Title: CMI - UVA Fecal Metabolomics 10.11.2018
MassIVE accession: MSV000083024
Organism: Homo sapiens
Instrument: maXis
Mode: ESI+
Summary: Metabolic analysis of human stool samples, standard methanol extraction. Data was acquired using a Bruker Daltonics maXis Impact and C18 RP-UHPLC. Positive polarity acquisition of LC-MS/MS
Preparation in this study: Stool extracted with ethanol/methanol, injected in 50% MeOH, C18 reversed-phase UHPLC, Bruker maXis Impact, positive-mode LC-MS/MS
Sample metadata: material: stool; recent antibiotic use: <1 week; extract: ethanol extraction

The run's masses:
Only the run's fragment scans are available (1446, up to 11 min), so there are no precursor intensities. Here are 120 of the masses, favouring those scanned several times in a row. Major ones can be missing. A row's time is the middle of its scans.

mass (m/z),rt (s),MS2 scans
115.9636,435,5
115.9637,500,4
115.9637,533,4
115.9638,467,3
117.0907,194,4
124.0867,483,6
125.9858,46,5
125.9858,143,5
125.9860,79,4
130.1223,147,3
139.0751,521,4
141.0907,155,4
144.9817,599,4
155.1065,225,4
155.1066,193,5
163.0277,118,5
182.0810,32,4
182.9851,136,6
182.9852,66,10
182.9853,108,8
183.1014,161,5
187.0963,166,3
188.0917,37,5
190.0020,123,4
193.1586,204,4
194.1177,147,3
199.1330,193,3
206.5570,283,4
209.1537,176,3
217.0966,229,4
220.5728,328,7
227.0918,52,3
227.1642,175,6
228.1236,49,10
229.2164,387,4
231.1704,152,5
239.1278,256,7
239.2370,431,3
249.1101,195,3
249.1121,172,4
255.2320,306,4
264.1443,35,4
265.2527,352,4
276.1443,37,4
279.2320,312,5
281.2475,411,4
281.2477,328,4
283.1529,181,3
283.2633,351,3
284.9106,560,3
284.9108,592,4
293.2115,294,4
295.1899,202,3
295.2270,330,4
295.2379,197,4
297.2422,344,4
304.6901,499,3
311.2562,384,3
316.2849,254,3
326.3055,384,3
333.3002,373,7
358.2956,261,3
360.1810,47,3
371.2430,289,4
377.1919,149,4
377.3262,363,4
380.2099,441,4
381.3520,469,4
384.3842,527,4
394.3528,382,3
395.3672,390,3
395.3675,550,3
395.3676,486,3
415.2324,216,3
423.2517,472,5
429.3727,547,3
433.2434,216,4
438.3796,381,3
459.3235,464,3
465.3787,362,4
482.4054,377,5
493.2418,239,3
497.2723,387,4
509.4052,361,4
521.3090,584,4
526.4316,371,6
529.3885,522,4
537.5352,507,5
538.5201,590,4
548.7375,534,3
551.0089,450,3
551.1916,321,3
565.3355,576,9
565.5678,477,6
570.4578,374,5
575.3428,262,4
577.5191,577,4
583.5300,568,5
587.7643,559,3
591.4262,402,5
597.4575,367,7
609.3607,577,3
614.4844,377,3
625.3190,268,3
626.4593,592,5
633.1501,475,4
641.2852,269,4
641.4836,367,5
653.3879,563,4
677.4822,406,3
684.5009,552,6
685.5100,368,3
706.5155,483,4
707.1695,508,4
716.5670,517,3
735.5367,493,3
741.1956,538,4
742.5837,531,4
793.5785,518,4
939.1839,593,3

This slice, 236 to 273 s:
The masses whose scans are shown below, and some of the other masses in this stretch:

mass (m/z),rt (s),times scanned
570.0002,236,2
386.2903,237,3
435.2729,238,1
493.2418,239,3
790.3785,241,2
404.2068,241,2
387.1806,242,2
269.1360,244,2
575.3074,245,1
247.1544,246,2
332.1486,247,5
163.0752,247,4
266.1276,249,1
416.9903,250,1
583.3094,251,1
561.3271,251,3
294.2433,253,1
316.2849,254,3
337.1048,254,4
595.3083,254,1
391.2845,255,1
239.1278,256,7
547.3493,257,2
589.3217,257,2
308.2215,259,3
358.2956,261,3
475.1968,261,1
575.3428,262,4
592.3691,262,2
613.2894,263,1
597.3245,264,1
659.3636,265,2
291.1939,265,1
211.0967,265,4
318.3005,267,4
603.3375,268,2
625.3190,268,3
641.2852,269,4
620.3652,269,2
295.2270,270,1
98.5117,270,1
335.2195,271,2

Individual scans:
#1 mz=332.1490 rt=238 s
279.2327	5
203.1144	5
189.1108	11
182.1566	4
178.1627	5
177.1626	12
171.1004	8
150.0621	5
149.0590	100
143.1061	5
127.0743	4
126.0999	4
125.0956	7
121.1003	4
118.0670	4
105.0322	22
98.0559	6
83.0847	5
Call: Ion formula probably C18H22NO5+.
Peaks: m/z 83.0847 C6H11+; m/z 125.0956 C8H13O+; m/z 143.1061 C8H15O2+; m/z 149.0590 C9H9O2+; m/z 171.1004 C9H15O3+; m/z 189.1108 C9H17O4+

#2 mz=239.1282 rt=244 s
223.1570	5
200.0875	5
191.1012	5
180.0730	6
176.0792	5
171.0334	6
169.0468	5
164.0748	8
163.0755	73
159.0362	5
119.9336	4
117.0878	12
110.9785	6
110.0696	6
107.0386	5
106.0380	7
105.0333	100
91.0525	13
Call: Likely formula C13H18O4 ([M+H]+, ion C13H19O4+). Class: Benzene and substituted derivatives. A better scan would help confirm this.
Peaks: m/z 105.0333 C7H5O+; m/z 163.0755 C10H11O2+ (loss of C3H8O2)

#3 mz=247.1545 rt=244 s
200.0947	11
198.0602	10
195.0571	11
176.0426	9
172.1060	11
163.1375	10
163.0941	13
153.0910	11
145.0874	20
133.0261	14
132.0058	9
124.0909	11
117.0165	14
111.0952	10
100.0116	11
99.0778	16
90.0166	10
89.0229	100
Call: The ion is C12H23O5+. A better scan would help confirm this.

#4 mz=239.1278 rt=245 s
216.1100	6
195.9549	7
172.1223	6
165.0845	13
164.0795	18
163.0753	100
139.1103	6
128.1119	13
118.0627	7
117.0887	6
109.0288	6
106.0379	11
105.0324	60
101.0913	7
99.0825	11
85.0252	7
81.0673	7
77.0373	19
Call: Likely formula C13H18O4 ([M+H]+, ion C13H19O4+). Class: Benzene and substituted derivatives. A better scan would help confirm this.
Chance of each structure for C13H18O4 [M+H]+: 1-(2-hydroxypropoxy)propan-2-yl benzoate, CC(O)COCC(C)OC(=O)c1ccccc1, p=17%; 1-(1-hydroxypropan-2-yloxy)propan-2-yl benzoate, CC(CO)OCC(C)OC(=O)c1ccccc1, p=8%; 2-(2-hydroxypropoxy)propyl benzoate, CC(O)COC(C)COC(=O)c1ccccc1, p=8%; 3-(3-hydroxypropoxy)propyl benzoate, O=C(OCCCOCCCO)c1ccccc1, p=5%; 2-(1-hydroxypropan-2-yloxy)propyl benzoate, CC(CO)OC(C)COC(=O)c1ccccc1, p=4%; other, p=58%
Peaks: m/z 105.0324 C7H5O+; m/z 109.0288 C6H5O2+; m/z 163.0753 C10H11O2+ (loss of C3H8O2)

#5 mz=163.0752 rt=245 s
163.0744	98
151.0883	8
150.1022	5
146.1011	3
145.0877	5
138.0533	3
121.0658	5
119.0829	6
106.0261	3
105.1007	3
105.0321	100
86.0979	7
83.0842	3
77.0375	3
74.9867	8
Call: The ion is C10H11O2+. A better scan would help confirm this.

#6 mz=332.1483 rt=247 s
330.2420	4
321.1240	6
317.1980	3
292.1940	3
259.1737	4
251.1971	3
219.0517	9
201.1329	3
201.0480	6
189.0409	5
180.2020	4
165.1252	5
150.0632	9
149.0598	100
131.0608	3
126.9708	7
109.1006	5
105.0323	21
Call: The ion is C18H22NO5+. A better scan would help confirm this.
Peaks: m/z 109.1006 C8H13+; m/z 149.0598 C9H9O2+

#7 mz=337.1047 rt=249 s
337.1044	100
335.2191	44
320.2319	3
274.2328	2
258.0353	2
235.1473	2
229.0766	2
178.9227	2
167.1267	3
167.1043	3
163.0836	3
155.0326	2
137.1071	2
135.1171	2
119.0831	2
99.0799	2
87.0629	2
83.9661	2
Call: The ion is C18H18NaO5+. Another ion of the same compound would help confirm this.

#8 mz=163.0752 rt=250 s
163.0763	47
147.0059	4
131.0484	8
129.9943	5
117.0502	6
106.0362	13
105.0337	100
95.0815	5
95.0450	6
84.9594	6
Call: The ion is C10H11O2+. A better scan would help confirm this.
Chance of each structure: Allyl benzoate, C=CCOC(=O)c1ccccc1 as [M+H]+, p=26%; Benzoylacetone, CC(=O)CC(=O)c1ccccc1 as [M+H]+, p=21%; 3-hydroxypropyl benzoate, O=C(OCCCO)c1ccccc1 as [M+H-H2O]+, p=3%; cyclopropyl benzoate, O=C(OC1CC1)c1ccccc1 as [M+H]+, p=3%; other, p=47%
Peaks: m/z 105.0337 C7H5O+ (loss of C3H6O); m/z 131.0484 C9H7O+ (loss of CH4O); m/z 163.0763 C10H11O2+ (precursor)

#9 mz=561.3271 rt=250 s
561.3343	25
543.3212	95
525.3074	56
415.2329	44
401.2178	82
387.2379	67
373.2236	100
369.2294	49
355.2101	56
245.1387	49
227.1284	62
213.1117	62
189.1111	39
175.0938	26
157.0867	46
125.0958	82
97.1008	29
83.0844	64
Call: The ion is C28H49O11+.

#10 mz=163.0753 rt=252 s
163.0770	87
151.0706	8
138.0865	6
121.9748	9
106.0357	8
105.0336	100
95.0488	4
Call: Formula candidates: C10H11O2+, score 0.74. Assuming C10H11O2+: assigned ions: 105.0336 C7H5O+, 95.0488 C6H7O+.

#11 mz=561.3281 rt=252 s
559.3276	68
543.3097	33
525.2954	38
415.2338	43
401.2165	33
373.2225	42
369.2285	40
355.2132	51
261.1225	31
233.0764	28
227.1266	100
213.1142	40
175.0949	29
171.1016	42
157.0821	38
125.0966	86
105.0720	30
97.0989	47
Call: The ion is C28H49O11+. A better scan would help confirm this.

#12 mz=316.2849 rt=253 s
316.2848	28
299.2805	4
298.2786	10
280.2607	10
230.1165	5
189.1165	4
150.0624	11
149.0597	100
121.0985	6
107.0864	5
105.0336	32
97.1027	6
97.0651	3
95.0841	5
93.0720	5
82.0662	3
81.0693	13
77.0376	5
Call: Ion formula probably C18H38NO3+.

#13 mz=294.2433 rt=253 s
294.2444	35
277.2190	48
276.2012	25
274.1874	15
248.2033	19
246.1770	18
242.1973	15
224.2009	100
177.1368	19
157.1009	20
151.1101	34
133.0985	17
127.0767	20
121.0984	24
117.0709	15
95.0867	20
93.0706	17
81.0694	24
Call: Ion formula probably C18H32NO2+. Some main peaks are unassigned, so the spectrum may be mixed.

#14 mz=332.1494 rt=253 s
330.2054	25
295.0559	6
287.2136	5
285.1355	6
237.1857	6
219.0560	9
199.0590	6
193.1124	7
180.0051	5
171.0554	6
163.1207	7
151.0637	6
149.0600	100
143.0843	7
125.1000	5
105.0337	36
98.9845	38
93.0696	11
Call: The ion is C18H22NO5+.
Peaks: m/z 93.0696 C7H9+; m/z 105.0337 C7H5O+; m/z 143.0843 C11H11+; m/z 149.0600 C9H9O2+; m/z 199.0590 C9H11O5+

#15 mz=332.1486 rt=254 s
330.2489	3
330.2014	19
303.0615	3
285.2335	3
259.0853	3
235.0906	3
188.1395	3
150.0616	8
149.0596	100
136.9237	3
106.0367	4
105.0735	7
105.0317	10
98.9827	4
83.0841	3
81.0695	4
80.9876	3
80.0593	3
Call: The ion is C18H22NO5+. A better scan would help confirm this.
Peaks: m/z 149.0596 C9H9O2+

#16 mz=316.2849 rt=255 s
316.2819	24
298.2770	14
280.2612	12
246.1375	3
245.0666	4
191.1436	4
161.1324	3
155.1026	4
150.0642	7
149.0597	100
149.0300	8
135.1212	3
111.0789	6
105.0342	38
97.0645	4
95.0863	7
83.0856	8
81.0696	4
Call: Ion formula probably C18H38NO3+.

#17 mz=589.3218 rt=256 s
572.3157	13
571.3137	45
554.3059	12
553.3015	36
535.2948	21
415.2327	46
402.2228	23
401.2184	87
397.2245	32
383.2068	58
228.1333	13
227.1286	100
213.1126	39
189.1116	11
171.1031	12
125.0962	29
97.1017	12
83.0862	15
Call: The ion is C29H49O12+.

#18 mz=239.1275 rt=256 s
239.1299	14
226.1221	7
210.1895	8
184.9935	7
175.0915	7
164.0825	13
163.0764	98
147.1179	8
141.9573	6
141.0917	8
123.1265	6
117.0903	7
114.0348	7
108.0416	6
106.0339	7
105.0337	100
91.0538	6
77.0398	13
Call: The ion is C13H19O4+. A better scan would help confirm this.

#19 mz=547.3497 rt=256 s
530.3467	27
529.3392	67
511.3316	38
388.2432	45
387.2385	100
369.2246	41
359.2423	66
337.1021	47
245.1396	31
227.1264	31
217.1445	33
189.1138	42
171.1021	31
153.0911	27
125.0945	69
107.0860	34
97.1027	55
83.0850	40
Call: Ion formula probably C28H51O10+. A better scan would help confirm this.

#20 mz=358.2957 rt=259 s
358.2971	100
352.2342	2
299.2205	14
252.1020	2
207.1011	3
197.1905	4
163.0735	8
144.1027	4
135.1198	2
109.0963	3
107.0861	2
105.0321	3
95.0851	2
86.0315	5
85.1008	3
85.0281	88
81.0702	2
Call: acylcarnitine; CAR 13:0; C20H39NO4; [M+H]+.
Peaks: m/z 85.0281 C4H5O2+; m/z 197.1905 C13H25O+; m/z 299.2205 C17H31O4+ (loss of C3H9N); m/z 358.2971 C20H40NO4+ (precursor)

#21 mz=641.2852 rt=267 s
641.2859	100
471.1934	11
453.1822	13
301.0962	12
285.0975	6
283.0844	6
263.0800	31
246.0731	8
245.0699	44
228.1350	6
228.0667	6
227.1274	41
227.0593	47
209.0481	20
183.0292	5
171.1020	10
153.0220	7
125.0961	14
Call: By mass alone: 125.0961 C8H13O+.

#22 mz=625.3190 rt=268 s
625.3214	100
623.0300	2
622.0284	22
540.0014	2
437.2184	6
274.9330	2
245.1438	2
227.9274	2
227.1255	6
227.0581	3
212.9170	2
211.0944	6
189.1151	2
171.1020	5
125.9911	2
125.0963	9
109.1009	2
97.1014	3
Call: Ion formula probably C30H50NaO12+.

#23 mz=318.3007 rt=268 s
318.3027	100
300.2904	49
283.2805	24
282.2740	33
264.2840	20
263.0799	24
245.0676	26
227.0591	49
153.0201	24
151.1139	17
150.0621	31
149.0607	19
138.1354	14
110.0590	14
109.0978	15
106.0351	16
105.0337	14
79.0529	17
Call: Losses from the precursor: H2O to 300.2904.

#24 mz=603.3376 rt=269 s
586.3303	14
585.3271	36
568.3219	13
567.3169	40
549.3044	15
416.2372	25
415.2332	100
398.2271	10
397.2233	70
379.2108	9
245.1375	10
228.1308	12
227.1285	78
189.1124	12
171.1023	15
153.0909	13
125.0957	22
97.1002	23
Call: The ion is C30H51O12+.

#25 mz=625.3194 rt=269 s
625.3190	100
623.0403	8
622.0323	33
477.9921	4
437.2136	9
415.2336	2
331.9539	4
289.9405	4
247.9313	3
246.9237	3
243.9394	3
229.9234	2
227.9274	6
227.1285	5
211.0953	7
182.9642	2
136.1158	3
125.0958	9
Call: Ion formula probably C30H50NaO12+. A better scan would help confirm this.

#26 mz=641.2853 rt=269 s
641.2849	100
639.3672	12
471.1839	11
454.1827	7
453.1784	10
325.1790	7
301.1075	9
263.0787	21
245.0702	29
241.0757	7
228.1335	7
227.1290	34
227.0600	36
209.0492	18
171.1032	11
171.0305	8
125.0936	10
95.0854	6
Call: Precursor ion composition C23H44F3N4O13+; no structure assigned.
Peaks: m/z 95.0854 C7H11+; m/z 171.1032 C7H12FN4+; m/z 241.0757 C17H9N2+; m/z 245.0702 C16H9N2O+; m/z 325.1790 C21H25O3+; m/z 453.1784 C14H28F3N4O9+; m/z 454.1827 C14H30F2N3O11+; m/z 471.1839 C20H30F3O9+; m/z 641.2849 C23H44F3N4O13+ (precursor)

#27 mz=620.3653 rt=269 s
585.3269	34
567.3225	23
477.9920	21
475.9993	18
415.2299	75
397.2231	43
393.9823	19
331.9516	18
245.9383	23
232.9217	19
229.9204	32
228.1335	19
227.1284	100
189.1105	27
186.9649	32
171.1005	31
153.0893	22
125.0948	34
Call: Ion formula probably C30H54NO12+. A better scan would help confirm this.

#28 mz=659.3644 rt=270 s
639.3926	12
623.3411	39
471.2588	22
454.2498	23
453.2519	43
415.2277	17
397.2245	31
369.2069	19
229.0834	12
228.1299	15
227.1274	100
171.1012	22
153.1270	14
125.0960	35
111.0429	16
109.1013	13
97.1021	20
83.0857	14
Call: Ion formula probably C33H55O13+. A better scan would help confirm this.
Peaks: m/z 83.0857 C6H11+; m/z 109.1013 C8H13+; m/z 111.0429 C6H7O2+; m/z 125.0960 C8H13O+; m/z 153.1270 C10H17O+; m/z 171.1012 C9H15O3+; m/z 227.1274 C12H19O4+; m/z 471.2588 C24H39O9+; m/z 623.3411 C33H51O11+ (loss of 2 H2O)

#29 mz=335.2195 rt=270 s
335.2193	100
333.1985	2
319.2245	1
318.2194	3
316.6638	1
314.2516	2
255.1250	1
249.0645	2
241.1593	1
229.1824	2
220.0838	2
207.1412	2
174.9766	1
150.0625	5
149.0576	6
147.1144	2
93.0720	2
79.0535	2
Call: Ion formula probably C18H32NaO4+.

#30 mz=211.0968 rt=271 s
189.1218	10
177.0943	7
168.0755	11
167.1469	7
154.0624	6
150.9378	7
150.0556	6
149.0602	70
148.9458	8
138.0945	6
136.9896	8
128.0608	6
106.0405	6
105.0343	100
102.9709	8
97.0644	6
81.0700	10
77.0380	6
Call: Ion formula probably C11H15O4+.

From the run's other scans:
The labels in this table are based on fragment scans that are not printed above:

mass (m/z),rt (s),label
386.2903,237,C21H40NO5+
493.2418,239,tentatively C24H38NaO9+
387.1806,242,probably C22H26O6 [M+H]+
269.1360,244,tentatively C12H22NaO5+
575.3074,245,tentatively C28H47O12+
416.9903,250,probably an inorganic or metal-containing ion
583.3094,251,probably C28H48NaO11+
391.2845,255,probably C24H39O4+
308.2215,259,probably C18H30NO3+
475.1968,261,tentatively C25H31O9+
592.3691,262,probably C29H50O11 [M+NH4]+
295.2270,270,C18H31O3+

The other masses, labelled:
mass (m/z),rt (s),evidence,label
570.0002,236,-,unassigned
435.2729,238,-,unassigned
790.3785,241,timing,probably [2M+NH4]+ of the molecule that gives 387.1806 (C22H26O6)
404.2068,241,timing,probably [M+NH4]+ of the molecule that gives 387.1806 (C22H26O6)
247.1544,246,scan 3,probably C12H23O5+
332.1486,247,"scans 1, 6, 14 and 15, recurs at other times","tentatively C18H22NO5+ (perhaps background, or a peak's tail)"
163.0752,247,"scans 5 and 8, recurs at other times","probably C10H11O2+ (perhaps background, or a peak's tail)"
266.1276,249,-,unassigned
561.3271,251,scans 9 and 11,probably C28H49O11+
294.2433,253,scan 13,tentatively C18H32NO2+ (the spectrum may be mixed)
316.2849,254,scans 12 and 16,tentatively C18H38NO3+
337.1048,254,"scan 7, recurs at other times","probably C18H18NaO5+ (perhaps background, or a peak's tail)"
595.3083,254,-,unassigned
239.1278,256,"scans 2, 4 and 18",probably C13H18O4 [M+H]+
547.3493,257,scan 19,tentatively C28H51O10+
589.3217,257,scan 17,probably C29H49O12+
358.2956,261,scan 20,"CAR 13:0, C20H39NO4 [M+H]+"
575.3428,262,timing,probably [M+H]+ of the molecule that gives 592.3691 (C29H50O11)
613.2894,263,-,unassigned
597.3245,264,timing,probably [M+Na]+ of the molecule that gives 592.3691 (C29H50O11)
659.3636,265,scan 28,tentatively C33H55O13+
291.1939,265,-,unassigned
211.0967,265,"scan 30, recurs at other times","tentatively C11H15O4+ (perhaps background, or a peak's tail)"
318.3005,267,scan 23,unassigned
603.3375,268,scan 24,probably C30H51O12+
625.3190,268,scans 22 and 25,tentatively C30H50NaO12+
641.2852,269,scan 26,C23H44F3N4O13+
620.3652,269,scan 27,tentatively C30H54NO12+
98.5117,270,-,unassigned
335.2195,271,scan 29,tentatively C18H32NaO4+

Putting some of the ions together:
- At 242 s, 3 masses probably come from one molecule, C22H26O6: 387.1806 [M+H]+, 404.2068 [M+NH4]+ and 790.3785 [2M+NH4]+.
- At 262 s, 3 masses probably come from one molecule, C29H50O11: 592.3691 [M+NH4]+, 575.3428 [M+H]+ and 597.3245 [M+Na]+.